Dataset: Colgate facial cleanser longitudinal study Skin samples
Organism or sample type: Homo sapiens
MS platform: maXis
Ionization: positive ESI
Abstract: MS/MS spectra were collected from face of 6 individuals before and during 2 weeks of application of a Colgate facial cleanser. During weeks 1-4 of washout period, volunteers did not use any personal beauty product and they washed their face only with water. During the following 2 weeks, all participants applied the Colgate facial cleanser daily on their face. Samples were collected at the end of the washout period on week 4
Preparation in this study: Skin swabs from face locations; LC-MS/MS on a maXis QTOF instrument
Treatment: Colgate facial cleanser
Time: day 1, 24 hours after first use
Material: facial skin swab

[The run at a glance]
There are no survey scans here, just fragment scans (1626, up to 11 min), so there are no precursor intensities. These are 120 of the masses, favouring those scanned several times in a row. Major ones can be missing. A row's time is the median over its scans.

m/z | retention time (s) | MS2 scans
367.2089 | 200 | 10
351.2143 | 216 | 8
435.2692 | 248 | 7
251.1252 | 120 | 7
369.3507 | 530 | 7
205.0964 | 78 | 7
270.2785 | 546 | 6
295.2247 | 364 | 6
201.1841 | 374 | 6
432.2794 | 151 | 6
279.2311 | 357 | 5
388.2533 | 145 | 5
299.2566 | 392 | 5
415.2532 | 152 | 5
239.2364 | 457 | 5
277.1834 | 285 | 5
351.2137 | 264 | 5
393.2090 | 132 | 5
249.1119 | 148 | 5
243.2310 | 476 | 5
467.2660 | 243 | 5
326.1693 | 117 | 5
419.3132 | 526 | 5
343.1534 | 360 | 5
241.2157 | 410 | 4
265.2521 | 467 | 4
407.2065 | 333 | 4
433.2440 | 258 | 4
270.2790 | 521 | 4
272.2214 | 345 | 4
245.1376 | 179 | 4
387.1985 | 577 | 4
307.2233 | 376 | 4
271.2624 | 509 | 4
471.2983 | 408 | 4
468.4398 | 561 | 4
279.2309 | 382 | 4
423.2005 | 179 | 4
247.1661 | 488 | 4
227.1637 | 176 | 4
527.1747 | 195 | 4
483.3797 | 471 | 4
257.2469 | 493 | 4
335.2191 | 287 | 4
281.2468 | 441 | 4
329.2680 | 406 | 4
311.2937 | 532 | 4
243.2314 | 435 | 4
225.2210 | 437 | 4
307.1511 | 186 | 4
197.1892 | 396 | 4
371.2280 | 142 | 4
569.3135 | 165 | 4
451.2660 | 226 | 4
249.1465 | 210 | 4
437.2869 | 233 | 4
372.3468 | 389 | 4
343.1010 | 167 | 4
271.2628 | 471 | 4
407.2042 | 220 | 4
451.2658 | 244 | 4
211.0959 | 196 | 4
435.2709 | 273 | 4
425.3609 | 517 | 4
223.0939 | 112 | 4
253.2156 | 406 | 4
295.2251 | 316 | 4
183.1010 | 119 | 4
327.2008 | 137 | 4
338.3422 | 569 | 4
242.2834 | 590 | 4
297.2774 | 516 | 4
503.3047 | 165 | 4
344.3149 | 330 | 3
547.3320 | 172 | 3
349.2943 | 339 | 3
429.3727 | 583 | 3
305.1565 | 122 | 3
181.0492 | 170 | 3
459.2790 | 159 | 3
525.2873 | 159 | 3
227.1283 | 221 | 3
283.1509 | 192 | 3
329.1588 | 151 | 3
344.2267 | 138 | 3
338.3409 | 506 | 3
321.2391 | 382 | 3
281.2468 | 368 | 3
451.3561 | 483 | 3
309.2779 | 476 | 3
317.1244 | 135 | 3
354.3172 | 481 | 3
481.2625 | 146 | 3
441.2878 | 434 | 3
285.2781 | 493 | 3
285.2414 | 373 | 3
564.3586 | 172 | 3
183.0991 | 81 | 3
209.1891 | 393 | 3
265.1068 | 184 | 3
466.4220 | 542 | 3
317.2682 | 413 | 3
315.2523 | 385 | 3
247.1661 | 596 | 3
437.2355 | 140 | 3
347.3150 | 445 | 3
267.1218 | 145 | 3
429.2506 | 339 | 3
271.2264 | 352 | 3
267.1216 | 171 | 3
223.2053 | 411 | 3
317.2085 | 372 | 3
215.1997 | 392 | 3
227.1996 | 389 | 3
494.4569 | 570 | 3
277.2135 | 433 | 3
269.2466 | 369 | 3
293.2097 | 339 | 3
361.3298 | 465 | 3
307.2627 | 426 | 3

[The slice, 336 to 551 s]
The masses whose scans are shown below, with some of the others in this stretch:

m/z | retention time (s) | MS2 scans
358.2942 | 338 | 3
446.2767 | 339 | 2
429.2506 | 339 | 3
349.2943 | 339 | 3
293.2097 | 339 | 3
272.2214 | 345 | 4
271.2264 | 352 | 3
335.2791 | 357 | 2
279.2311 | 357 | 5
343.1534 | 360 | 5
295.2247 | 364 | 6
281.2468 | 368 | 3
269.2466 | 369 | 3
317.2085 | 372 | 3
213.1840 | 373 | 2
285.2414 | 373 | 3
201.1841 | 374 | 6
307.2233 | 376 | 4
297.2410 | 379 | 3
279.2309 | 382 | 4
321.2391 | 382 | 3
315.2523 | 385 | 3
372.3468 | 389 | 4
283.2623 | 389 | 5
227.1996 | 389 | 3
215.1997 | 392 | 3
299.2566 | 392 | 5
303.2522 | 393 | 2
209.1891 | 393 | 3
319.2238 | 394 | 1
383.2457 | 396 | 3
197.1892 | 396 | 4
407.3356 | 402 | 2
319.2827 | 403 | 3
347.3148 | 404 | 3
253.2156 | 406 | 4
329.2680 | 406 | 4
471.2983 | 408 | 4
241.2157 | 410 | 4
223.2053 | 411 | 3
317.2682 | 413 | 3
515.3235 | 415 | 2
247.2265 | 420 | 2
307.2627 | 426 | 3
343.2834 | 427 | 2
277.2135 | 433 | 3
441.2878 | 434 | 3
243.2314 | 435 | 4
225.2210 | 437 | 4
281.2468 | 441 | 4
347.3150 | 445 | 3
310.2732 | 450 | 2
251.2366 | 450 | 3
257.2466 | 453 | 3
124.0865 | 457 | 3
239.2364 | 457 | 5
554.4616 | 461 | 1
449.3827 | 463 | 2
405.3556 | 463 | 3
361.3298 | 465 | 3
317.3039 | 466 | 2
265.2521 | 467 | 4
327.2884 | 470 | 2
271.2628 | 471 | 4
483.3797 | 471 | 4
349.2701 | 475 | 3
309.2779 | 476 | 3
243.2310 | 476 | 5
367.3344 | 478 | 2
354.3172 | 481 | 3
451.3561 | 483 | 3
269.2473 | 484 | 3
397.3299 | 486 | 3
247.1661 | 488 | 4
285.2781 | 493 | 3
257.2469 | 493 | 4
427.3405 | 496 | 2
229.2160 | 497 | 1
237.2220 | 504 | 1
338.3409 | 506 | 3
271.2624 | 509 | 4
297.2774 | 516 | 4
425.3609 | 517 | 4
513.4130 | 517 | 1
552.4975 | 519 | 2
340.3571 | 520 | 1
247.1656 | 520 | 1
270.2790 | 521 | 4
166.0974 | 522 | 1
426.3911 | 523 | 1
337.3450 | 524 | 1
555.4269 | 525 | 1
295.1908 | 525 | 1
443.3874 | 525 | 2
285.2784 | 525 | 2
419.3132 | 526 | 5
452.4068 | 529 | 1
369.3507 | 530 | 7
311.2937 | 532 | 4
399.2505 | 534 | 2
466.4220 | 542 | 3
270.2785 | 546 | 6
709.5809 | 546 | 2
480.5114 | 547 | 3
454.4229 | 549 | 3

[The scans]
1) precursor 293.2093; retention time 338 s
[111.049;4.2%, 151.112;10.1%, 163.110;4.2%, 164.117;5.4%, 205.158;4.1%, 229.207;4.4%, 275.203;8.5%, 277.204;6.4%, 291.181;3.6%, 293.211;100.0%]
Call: The ion is C18H29O3+. A better scan would help confirm this.

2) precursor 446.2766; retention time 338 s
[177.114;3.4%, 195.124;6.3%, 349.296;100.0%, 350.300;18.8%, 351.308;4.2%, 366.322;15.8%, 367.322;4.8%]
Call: [M+NH4]+ of C19H40O8S; a weak lead is CCCCCCCCCCCOCCOCCOCCOCCOS(=O)(=O)O or something close to it. (p = 0.59). Class: Organic sulfuric acids and derivatives.
Assigned peaks:
349.296: C19H41O5+ (loss of H3NO3S)
195.124: C8H19O5+

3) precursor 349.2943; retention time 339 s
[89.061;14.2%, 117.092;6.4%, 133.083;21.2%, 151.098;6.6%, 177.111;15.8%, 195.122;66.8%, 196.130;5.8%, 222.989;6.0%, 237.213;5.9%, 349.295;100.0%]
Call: Likely formula C19H40O5 ([M+H]+, ion C19H41O5+). A better scan would help confirm this. (p = 0.88).
Ranked candidates for C19H40O5 [M+H]+:
2-[2-[2-(2-undecoxyethoxy)ethoxy]ethoxy]ethanol, CCCCCCCCCCCOCCOCCOCCOCCO, p=31%
2-[2-[2-[2-(3-methyldecoxy)ethoxy]ethoxy]ethoxy]ethanol, CCCCCCCC(C)CCOCCOCCOCCOCCO, p=5%
2-[2-[2-[2-(2-methyldecoxy)ethoxy]ethoxy]ethoxy]ethanol, CCCCCCCCC(C)COCCOCCOCCOCCO, p=4%
2-[2-[2-[2-(7-methyldecoxy)ethoxy]ethoxy]ethoxy]ethanol, CCCC(C)CCCCCCOCCOCCOCCOCCO, p=3%
2-[2-[2-[2-(4-methyldecoxy)ethoxy]ethoxy]ethoxy]ethanol, CCCCCCC(C)CCCOCCOCCOCCOCCO, p=3%
none of these, p=54%
Assigned peaks:
349.295: C19H41O5+ precursor
195.122: C8H19O5+
117.092: C6H13O2+

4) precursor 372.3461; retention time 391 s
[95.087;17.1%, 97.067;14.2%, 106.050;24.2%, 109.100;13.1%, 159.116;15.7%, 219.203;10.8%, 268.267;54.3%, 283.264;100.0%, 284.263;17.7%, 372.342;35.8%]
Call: Ion formula probably C22H46NO3+. (p = 0.84).
Assigned peaks:
283.264: C18H35O2+ (loss of C4H11NO)
159.116: C12H15+
106.050: C3H8NO3+

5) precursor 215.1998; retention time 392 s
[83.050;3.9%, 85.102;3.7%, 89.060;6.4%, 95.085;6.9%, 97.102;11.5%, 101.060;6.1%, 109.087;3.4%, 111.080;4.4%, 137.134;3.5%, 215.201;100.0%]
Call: Likely formula C13H26O2 ([M+H]+, ion C13H27O2+). (p = 0.86).
Assigned peaks:
215.201: C13H27O2+ precursor
137.134: C10H17+
111.080: C7H11O+
101.060: C5H9O2+
97.102: C7H13+
95.085: C7H11+
85.102: C6H13+
83.050: C5H7O+

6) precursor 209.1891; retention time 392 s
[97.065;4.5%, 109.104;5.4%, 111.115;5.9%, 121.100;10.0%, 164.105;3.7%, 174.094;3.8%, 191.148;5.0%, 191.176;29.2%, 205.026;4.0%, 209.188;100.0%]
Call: The ion is C14H25O+. A better scan would help confirm this.

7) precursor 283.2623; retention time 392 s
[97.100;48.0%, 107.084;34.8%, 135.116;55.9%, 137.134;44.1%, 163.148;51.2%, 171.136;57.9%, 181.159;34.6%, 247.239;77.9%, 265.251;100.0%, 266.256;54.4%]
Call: The ion is C18H35O2+.

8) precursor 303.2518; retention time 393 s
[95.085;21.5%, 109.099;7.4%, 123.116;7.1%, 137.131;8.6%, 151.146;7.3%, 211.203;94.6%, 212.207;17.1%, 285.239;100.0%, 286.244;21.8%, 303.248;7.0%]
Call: The ion is C17H35O4+. A better scan would help confirm this. Much of the strong signal is not assigned to this ion.

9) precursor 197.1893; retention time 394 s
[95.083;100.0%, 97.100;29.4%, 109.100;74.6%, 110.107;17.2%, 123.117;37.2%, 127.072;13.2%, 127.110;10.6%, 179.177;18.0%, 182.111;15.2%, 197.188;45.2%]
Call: The ion is C13H25O+. A better scan would help confirm this.

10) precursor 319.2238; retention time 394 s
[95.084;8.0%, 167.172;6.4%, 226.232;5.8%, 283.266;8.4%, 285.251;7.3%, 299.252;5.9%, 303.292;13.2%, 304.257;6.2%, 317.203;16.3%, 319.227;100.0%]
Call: Ion formula probably C20H31O3+. A better scan would help confirm this.

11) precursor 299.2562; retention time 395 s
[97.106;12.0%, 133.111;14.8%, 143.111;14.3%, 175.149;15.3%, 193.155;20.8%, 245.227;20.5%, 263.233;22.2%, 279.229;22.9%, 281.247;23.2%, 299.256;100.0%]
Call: Tentatively the lipid FA 18:1;O (C18H34O3, [M+H]+).

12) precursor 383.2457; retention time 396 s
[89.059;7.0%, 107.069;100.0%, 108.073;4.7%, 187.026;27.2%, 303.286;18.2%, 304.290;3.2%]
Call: [M+H]+ of C18H38O6S; probably 2-(2-tetradecoxyethoxy)ethyl hydrogen sulfate, CCCCCCCCCCCCCCOCCOCCOS(=O)(=O)O or a near isomer. (p = 0.75). Class: Organic sulfuric acids and derivatives.
Assigned peaks:
187.026: C4H11O6S+
107.069: C4H11O3+
89.059: C4H9O2+

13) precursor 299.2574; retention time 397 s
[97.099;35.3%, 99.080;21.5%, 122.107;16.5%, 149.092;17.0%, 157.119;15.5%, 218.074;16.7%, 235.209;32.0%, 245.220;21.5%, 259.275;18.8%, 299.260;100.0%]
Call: The ion is C18H35O3+. Much of the strong signal is not assigned to this ion.

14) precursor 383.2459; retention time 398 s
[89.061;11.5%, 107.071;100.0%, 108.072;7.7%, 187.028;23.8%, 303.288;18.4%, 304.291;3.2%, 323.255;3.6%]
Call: [M+H]+ of C18H38O6S; probably 2-(2-tetradecoxyethoxy)ethyl hydrogen sulfate, CCCCCCCCCCCCCCOCCOCCOS(=O)(=O)O or a near isomer. (p = 0.73). Class: Organic sulfuric acids and derivatives.
Assigned peaks:
303.288: C18H39O3+ (loss of SO3)
187.028: C4H11O6S+
107.071: C4H11O3+
89.061: C4H9O2+

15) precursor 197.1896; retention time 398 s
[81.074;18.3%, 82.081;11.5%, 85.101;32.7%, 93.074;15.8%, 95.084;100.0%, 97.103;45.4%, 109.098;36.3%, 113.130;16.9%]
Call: The ion is C13H25O+. A better scan would help confirm this. Much of the strong signal is not assigned to this ion.

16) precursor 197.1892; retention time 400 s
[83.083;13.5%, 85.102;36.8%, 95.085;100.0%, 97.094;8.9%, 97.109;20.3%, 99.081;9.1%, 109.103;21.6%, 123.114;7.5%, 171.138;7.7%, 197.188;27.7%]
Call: Likely formula C13H26O2 ([M+H-H2O]+, ion C13H25O+). A better scan would help confirm this. (p = 0.70).
Ranked candidates for C13H26O2 [M+H-H2O]+:
Tridecanoic acid, CCCCCCCCCCCCC(=O)O, p=26%
none of these, p=74%
Assigned peaks:
197.188: C13H25O+ precursor
99.081: C6H11O+ (loss of C7H14)
95.085: C7H11+
85.102: C6H13+

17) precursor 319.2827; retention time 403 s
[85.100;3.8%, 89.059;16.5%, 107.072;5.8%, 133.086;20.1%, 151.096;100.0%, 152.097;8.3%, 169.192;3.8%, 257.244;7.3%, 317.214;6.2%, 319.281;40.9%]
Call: Likely formula C18H38O4 ([M+H]+, ion C18H39O4+). (p = 0.95). Class: Organooxygen compounds.
Assigned peaks:
319.281: C18H39O4+ precursor
151.096: C6H15O4+

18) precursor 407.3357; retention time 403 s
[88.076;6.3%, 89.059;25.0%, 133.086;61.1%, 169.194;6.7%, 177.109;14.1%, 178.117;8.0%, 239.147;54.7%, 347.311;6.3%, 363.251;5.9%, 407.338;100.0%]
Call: [M+H]+ of C22H46O6; probably Laureth-5, CCCCCCCCCCCCOCCOCCOCCOCCOCCO or a near isomer. (p = 0.75). Class: Organooxygen compounds.
Ranked candidates for C22H46O6 [M+H]+:
Laureth-5, CCCCCCCCCCCCOCCOCCOCCOCCOCCO, p=43%
CCCCCCCCC(C)CCOCCOCCOCCOCCOCCO, p=4%
none of these, p=53%
Assigned peaks:
407.338: C22H47O6+ precursor
239.147: C10H23O6+
169.194: C12H25+

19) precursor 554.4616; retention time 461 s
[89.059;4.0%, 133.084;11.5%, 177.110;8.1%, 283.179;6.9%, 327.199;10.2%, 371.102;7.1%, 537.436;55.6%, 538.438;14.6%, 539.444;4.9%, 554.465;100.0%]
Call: The ion is C29H64NO8+. Another ion of the same compound would help confirm this. (p = 0.93).
Assigned peaks:
554.465: C29H64NO8+ precursor
537.436: C29H61O8+ (loss of NH3)
327.199: C14H31O8+

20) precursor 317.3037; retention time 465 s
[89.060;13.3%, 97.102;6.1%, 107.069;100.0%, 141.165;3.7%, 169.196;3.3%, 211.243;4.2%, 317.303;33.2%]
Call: Likely formula C19H40O3 ([M+H]+, ion C19H41O3+). (p = 0.96).
Ranked candidates for C19H40O3 [M+H]+:
2-(2-pentadecoxyethoxy)ethanol, CCCCCCCCCCCCCCCOCCOCCO, p=50%
2-[2-(3,7,11-trimethyldodecoxy)ethoxy]ethanol, CC(C)CCCC(C)CCCC(C)CCOCCOCCO, p=4%
none of these, p=46%
Assigned peaks:
317.303: C19H41O3+ precursor
211.243: C15H31+
107.069: C4H11O3+
97.102: C7H13+

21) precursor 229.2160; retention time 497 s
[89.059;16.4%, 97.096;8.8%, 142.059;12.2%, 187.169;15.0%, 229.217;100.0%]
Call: The ion is C14H29O2+. Possibly formed in the source. (p = 0.99).
Assigned peaks:
229.217: C14H29O2+ precursor
187.169: C11H23O2+ (loss of C3H6)

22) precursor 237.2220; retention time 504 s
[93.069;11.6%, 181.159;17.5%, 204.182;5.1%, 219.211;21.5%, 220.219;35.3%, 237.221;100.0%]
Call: The ion is C16H29O+. (p = 0.90).
Assigned peaks:
237.221: C16H29O+ precursor
219.211: C16H27+ (loss of H2O)
181.159: C12H21O+ (loss of C4H8)
93.069: C7H9+

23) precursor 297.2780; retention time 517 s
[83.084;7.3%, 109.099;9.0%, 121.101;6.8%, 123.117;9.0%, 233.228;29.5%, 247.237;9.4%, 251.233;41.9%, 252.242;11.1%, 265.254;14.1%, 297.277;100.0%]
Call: The ion is C19H37O2+.

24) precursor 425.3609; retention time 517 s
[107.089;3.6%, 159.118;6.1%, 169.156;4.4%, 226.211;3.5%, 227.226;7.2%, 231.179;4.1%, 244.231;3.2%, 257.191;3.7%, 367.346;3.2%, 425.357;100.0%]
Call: By mass alone: 159.118 C12H15+. No formula scored well. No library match.

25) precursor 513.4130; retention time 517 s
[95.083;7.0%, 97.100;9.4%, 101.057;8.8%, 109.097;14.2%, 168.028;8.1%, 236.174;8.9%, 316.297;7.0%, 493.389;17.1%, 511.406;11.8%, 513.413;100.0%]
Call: Ion formula probably C28H58NaO6+. Another ion of the same compound would help confirm this.

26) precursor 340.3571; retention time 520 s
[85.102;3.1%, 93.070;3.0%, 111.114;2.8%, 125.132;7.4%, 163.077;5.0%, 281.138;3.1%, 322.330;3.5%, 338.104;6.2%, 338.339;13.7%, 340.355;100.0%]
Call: Ion formula probably C22H46NO+.

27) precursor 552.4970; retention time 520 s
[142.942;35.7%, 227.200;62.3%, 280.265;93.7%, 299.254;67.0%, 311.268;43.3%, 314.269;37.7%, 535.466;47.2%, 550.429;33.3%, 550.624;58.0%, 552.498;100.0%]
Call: Ion formula probably C34H66NO4+. Much of the strong signal is not assigned to this ion.

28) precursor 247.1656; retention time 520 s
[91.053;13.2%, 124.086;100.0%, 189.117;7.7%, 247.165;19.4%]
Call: The ion is C12H19N6+. A better scan would help confirm this. (p = 0.97).
Assigned peaks:
247.165: C12H19N6+ precursor
124.086: C6H10N3+

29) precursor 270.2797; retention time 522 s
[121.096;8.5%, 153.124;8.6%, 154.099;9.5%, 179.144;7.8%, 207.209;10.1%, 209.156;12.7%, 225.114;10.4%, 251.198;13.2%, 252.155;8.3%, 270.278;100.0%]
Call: Ion formula probably C17H36NO+. A better scan would help confirm this.

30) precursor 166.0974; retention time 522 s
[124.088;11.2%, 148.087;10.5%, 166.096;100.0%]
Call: Ion formula probably C8H12N3O+.

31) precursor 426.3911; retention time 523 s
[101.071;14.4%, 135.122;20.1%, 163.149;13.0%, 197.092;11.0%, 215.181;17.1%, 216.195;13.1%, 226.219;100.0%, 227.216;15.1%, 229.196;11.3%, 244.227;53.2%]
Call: Ion formula probably C26H52NO3+. A better scan would help confirm this.

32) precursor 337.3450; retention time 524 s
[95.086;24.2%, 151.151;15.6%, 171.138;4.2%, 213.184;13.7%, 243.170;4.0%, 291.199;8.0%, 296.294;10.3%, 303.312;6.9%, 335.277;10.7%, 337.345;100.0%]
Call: Ion formula probably C23H45O+. Another ion of the same compound would help confirm this.

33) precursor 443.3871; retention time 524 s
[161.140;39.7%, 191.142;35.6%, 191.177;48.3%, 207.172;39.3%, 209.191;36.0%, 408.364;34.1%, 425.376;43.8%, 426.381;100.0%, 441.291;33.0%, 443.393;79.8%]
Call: Losses from the precursor: H2O to 425.376. By mass alone: 161.140 C6H17N4O+. Formula candidates: C25H51N2O4+ 0.10. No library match.

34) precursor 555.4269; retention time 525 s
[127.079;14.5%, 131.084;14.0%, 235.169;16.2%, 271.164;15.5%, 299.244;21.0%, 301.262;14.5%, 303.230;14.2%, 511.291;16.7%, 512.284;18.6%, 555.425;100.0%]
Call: Ion formula probably C30H60NaO7+. Another ion of the same compound would help confirm this.

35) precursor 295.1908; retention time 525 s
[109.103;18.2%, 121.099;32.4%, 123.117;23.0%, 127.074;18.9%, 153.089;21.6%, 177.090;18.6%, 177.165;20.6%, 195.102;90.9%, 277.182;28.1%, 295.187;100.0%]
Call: Losses from the precursor: H2O to 277.182. By mass alone: 123.117 C9H15+. No formula scored well. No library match.

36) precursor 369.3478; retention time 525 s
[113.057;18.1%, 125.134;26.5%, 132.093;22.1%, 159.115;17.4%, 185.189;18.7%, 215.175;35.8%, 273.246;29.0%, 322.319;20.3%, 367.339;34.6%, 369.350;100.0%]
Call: Ion formula probably C27H45+. A better scan would help confirm this. Much of the strong signal is not assigned to this ion.

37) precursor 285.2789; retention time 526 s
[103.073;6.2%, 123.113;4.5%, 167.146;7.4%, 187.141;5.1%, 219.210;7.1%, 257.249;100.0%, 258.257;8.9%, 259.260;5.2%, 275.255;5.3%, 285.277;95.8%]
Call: [M+H]+ of C18H36O2; a weak lead is ethyl hexadecanoate, CCCCCCCCCCCCCCCC(=O)OCC or something close to it. (p = 0.69). Class: Fatty Acyls.
Assigned peaks:
285.277: C18H37O2+ precursor
257.249: C16H33O2+ (loss of C2H4)
219.210: C16H27+

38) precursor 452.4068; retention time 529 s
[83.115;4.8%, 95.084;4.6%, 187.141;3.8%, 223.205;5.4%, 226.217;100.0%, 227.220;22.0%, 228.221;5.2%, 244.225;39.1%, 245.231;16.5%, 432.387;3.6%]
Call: Ion formula probably C28H54NO3+. A better scan would help confirm this. (p = 0.89).
Assigned peaks:
244.225: C14H30NO2+
226.217: C14H28NO+
223.205: C15H27O+
95.084: C7H11+

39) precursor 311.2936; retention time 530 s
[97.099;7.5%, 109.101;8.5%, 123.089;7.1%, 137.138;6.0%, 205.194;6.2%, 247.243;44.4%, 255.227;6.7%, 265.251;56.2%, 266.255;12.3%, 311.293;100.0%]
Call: Likely formula C20H38O2 ([M+H]+, ion C20H39O2+). (p = 0.79).
Assigned peaks:
311.293: C20H39O2+ precursor
265.251: C18H33O+ (loss of C2H6O)
247.243: C18H31+
109.101: C8H13+

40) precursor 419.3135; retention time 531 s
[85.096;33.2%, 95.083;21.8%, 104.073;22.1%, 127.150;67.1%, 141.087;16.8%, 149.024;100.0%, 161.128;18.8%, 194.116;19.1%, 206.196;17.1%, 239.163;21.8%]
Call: Likely formula C26H42O4 ([M+H]+, ion C26H43O4+). Much of the strong signal is not assigned to this ion.

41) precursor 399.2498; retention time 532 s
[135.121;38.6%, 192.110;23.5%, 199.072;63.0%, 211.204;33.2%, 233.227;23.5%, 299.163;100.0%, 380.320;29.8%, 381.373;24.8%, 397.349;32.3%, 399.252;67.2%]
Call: Likely formula C18H39O7P ([M+H]+, ion C18H40O7P+).

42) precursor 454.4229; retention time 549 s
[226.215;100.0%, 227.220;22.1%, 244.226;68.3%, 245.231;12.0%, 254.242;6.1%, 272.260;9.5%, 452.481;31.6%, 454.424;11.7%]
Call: Likely formula C28H55NO3 ([M+H]+, ion C28H56NO3+). (p = 0.99). Class: Fatty Acyls.
Ranked candidates for C28H55NO3 [M+H]+:
CCCCCCCCCCCCCC(=O)OCCNC(=O)CCCCCCCCCCC (in silico), p=16%
N-dodecanoyl-N-(2-hydroxyethyl)tetradecanamide, CCCCCCCCCCCCCC(=O)N(CCO)C(=O)CCCCCCCCCCC, p=4%
none of these, p=80%
Assigned peaks:
454.424: C28H56NO3+ precursor
272.260: C16H34NO2+
244.226: C14H30NO2+
226.215: C14H28NO+

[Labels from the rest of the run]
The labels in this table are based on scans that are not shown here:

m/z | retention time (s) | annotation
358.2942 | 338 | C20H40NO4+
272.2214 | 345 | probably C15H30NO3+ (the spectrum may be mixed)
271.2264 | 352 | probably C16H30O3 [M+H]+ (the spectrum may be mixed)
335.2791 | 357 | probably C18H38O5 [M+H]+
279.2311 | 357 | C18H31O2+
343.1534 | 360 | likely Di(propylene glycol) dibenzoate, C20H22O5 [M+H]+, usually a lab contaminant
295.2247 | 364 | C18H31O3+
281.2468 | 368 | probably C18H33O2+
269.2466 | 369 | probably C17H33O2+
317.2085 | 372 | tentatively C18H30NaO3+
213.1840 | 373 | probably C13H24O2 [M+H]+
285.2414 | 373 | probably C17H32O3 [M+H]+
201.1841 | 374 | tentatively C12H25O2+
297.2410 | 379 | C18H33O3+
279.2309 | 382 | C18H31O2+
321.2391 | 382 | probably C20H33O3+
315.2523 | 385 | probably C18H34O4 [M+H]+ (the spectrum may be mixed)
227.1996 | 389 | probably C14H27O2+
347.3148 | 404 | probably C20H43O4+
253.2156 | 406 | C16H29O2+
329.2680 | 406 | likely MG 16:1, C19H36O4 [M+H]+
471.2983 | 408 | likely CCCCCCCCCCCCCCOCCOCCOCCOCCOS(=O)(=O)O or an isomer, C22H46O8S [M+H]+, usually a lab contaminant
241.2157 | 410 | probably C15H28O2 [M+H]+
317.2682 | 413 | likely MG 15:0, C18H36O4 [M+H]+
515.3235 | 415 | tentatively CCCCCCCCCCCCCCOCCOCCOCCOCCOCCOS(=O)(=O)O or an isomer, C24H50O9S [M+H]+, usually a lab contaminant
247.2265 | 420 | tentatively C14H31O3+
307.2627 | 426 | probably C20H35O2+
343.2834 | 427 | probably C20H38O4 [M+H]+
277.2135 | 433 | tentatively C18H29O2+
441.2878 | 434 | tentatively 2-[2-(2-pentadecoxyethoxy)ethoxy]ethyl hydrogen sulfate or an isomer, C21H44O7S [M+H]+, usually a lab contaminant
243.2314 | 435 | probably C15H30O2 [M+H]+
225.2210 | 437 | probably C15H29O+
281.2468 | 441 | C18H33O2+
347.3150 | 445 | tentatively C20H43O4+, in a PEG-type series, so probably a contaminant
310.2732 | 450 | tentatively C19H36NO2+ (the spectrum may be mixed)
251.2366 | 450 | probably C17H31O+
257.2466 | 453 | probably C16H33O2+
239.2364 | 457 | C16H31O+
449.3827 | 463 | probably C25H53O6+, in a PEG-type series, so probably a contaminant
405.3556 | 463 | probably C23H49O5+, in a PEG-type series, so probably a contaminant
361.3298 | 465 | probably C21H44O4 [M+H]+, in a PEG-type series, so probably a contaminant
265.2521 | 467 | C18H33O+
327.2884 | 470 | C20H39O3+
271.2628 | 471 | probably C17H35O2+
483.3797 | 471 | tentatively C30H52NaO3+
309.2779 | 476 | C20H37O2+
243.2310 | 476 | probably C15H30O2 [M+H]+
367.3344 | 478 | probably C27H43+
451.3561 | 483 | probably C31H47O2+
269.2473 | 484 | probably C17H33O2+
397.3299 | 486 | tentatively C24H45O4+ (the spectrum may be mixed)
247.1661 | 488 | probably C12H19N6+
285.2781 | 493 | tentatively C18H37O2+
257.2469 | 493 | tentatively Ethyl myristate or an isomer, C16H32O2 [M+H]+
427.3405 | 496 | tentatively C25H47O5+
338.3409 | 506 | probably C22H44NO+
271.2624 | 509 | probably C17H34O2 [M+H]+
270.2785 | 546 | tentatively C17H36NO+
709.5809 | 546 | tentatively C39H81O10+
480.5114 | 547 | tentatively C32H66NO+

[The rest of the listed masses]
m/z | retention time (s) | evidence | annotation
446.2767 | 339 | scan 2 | tentatively CCCCCCCCCCCOCCOCCOCCOCCOS(=O)(=O)O or an isomer, C19H40O8S [M+NH4]+, usually a lab contaminant
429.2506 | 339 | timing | probably [M+H]+ of the molecule that gives 446.2767 (tentatively CCCCCCCCCCCOCCOCCOCCOCCOS(=O)(=O)O or an isomer), usually a lab contaminant
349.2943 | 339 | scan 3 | probably C19H40O5 [M+H]+
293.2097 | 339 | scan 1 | probably C18H29O3+
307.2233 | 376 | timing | probably [M+Na]+ of the molecule that gives 285.2414 (C17H32O3)
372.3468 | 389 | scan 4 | tentatively C22H46NO3+
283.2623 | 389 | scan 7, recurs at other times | probably C18H35O2+ (perhaps background, or a peak's tail)
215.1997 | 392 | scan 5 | probably C13H26O2 [M+H]+
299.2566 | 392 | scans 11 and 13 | tentatively FA 18:1;O, C18H34O3 [M+H]+
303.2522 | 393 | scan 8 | probably C17H35O4+ (the spectrum may be mixed)
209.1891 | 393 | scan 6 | probably C14H25O+
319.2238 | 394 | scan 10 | tentatively C20H31O3+
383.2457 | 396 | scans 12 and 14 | likely 2-(2-tetradecoxyethoxy)ethyl hydrogen sulfate or an isomer, C18H38O6S [M+H]+, usually a lab contaminant
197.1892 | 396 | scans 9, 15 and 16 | probably C13H26O2 [M+H-H2O]+
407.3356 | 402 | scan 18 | likely Laureth-5 or an isomer, C22H46O6 [M+H]+, usually a lab contaminant
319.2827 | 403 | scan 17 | probably C18H38O4 [M+H]+
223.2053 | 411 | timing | probably [M+H-H2O]+ of the molecule that gives 241.2157 (C15H28O2)
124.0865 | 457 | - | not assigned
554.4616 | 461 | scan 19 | probably C29H64NO8+
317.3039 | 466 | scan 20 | probably C19H40O3 [M+H]+, in a PEG-type series, so probably a contaminant
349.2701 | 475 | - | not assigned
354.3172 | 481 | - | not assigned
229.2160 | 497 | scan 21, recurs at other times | C14H29O2+ (perhaps background, or a peak's tail)
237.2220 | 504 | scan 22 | C16H29O+
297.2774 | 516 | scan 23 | probably C19H37O2+
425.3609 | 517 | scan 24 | not assigned
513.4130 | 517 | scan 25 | tentatively C28H58NaO6+
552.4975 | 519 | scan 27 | tentatively C34H66NO4+ (the spectrum may be mixed)
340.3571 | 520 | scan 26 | tentatively C22H46NO+
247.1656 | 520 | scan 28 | probably C12H19N6+
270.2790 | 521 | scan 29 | tentatively C17H36NO+
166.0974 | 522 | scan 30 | tentatively C8H12N3O+
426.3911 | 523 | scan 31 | tentatively C26H52NO3+
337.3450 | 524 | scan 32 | tentatively C23H45O+
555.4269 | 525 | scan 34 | tentatively C30H60NaO7+
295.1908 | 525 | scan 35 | not assigned
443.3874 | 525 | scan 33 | not assigned
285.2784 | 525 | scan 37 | tentatively ethyl hexadecanoate or an isomer, C18H36O2 [M+H]+
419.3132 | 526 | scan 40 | probably C26H42O4 [M+H]+ (the spectrum may be mixed)
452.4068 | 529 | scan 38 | tentatively C28H54NO3+
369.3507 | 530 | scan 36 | tentatively C27H45+ (the spectrum may be mixed)
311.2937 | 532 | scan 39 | probably C20H38O2 [M+H]+
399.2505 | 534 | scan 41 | probably C18H39O7P [M+H]+
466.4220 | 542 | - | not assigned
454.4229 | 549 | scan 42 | probably C28H55NO3 [M+H]+

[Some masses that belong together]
- At 339 s, 2 masses probably come from one molecule, tentatively CCCCCCCCCCCOCCOCCOCCOCCOS(=O)(=O)O or an isomer (C19H40O8S), usually a lab contaminant: 446.2767 [M+NH4]+ and 429.2506 [M+H]+.
- At 373 s, 2 masses probably come from one molecule, C17H32O3: 285.2414 [M+H]+ and 307.2233 [M+Na]+.
- At 410 s, 2 masses probably come from one molecule, C15H28O2: 241.2157 [M+H]+ and 223.2053 [M+H-H2O]+.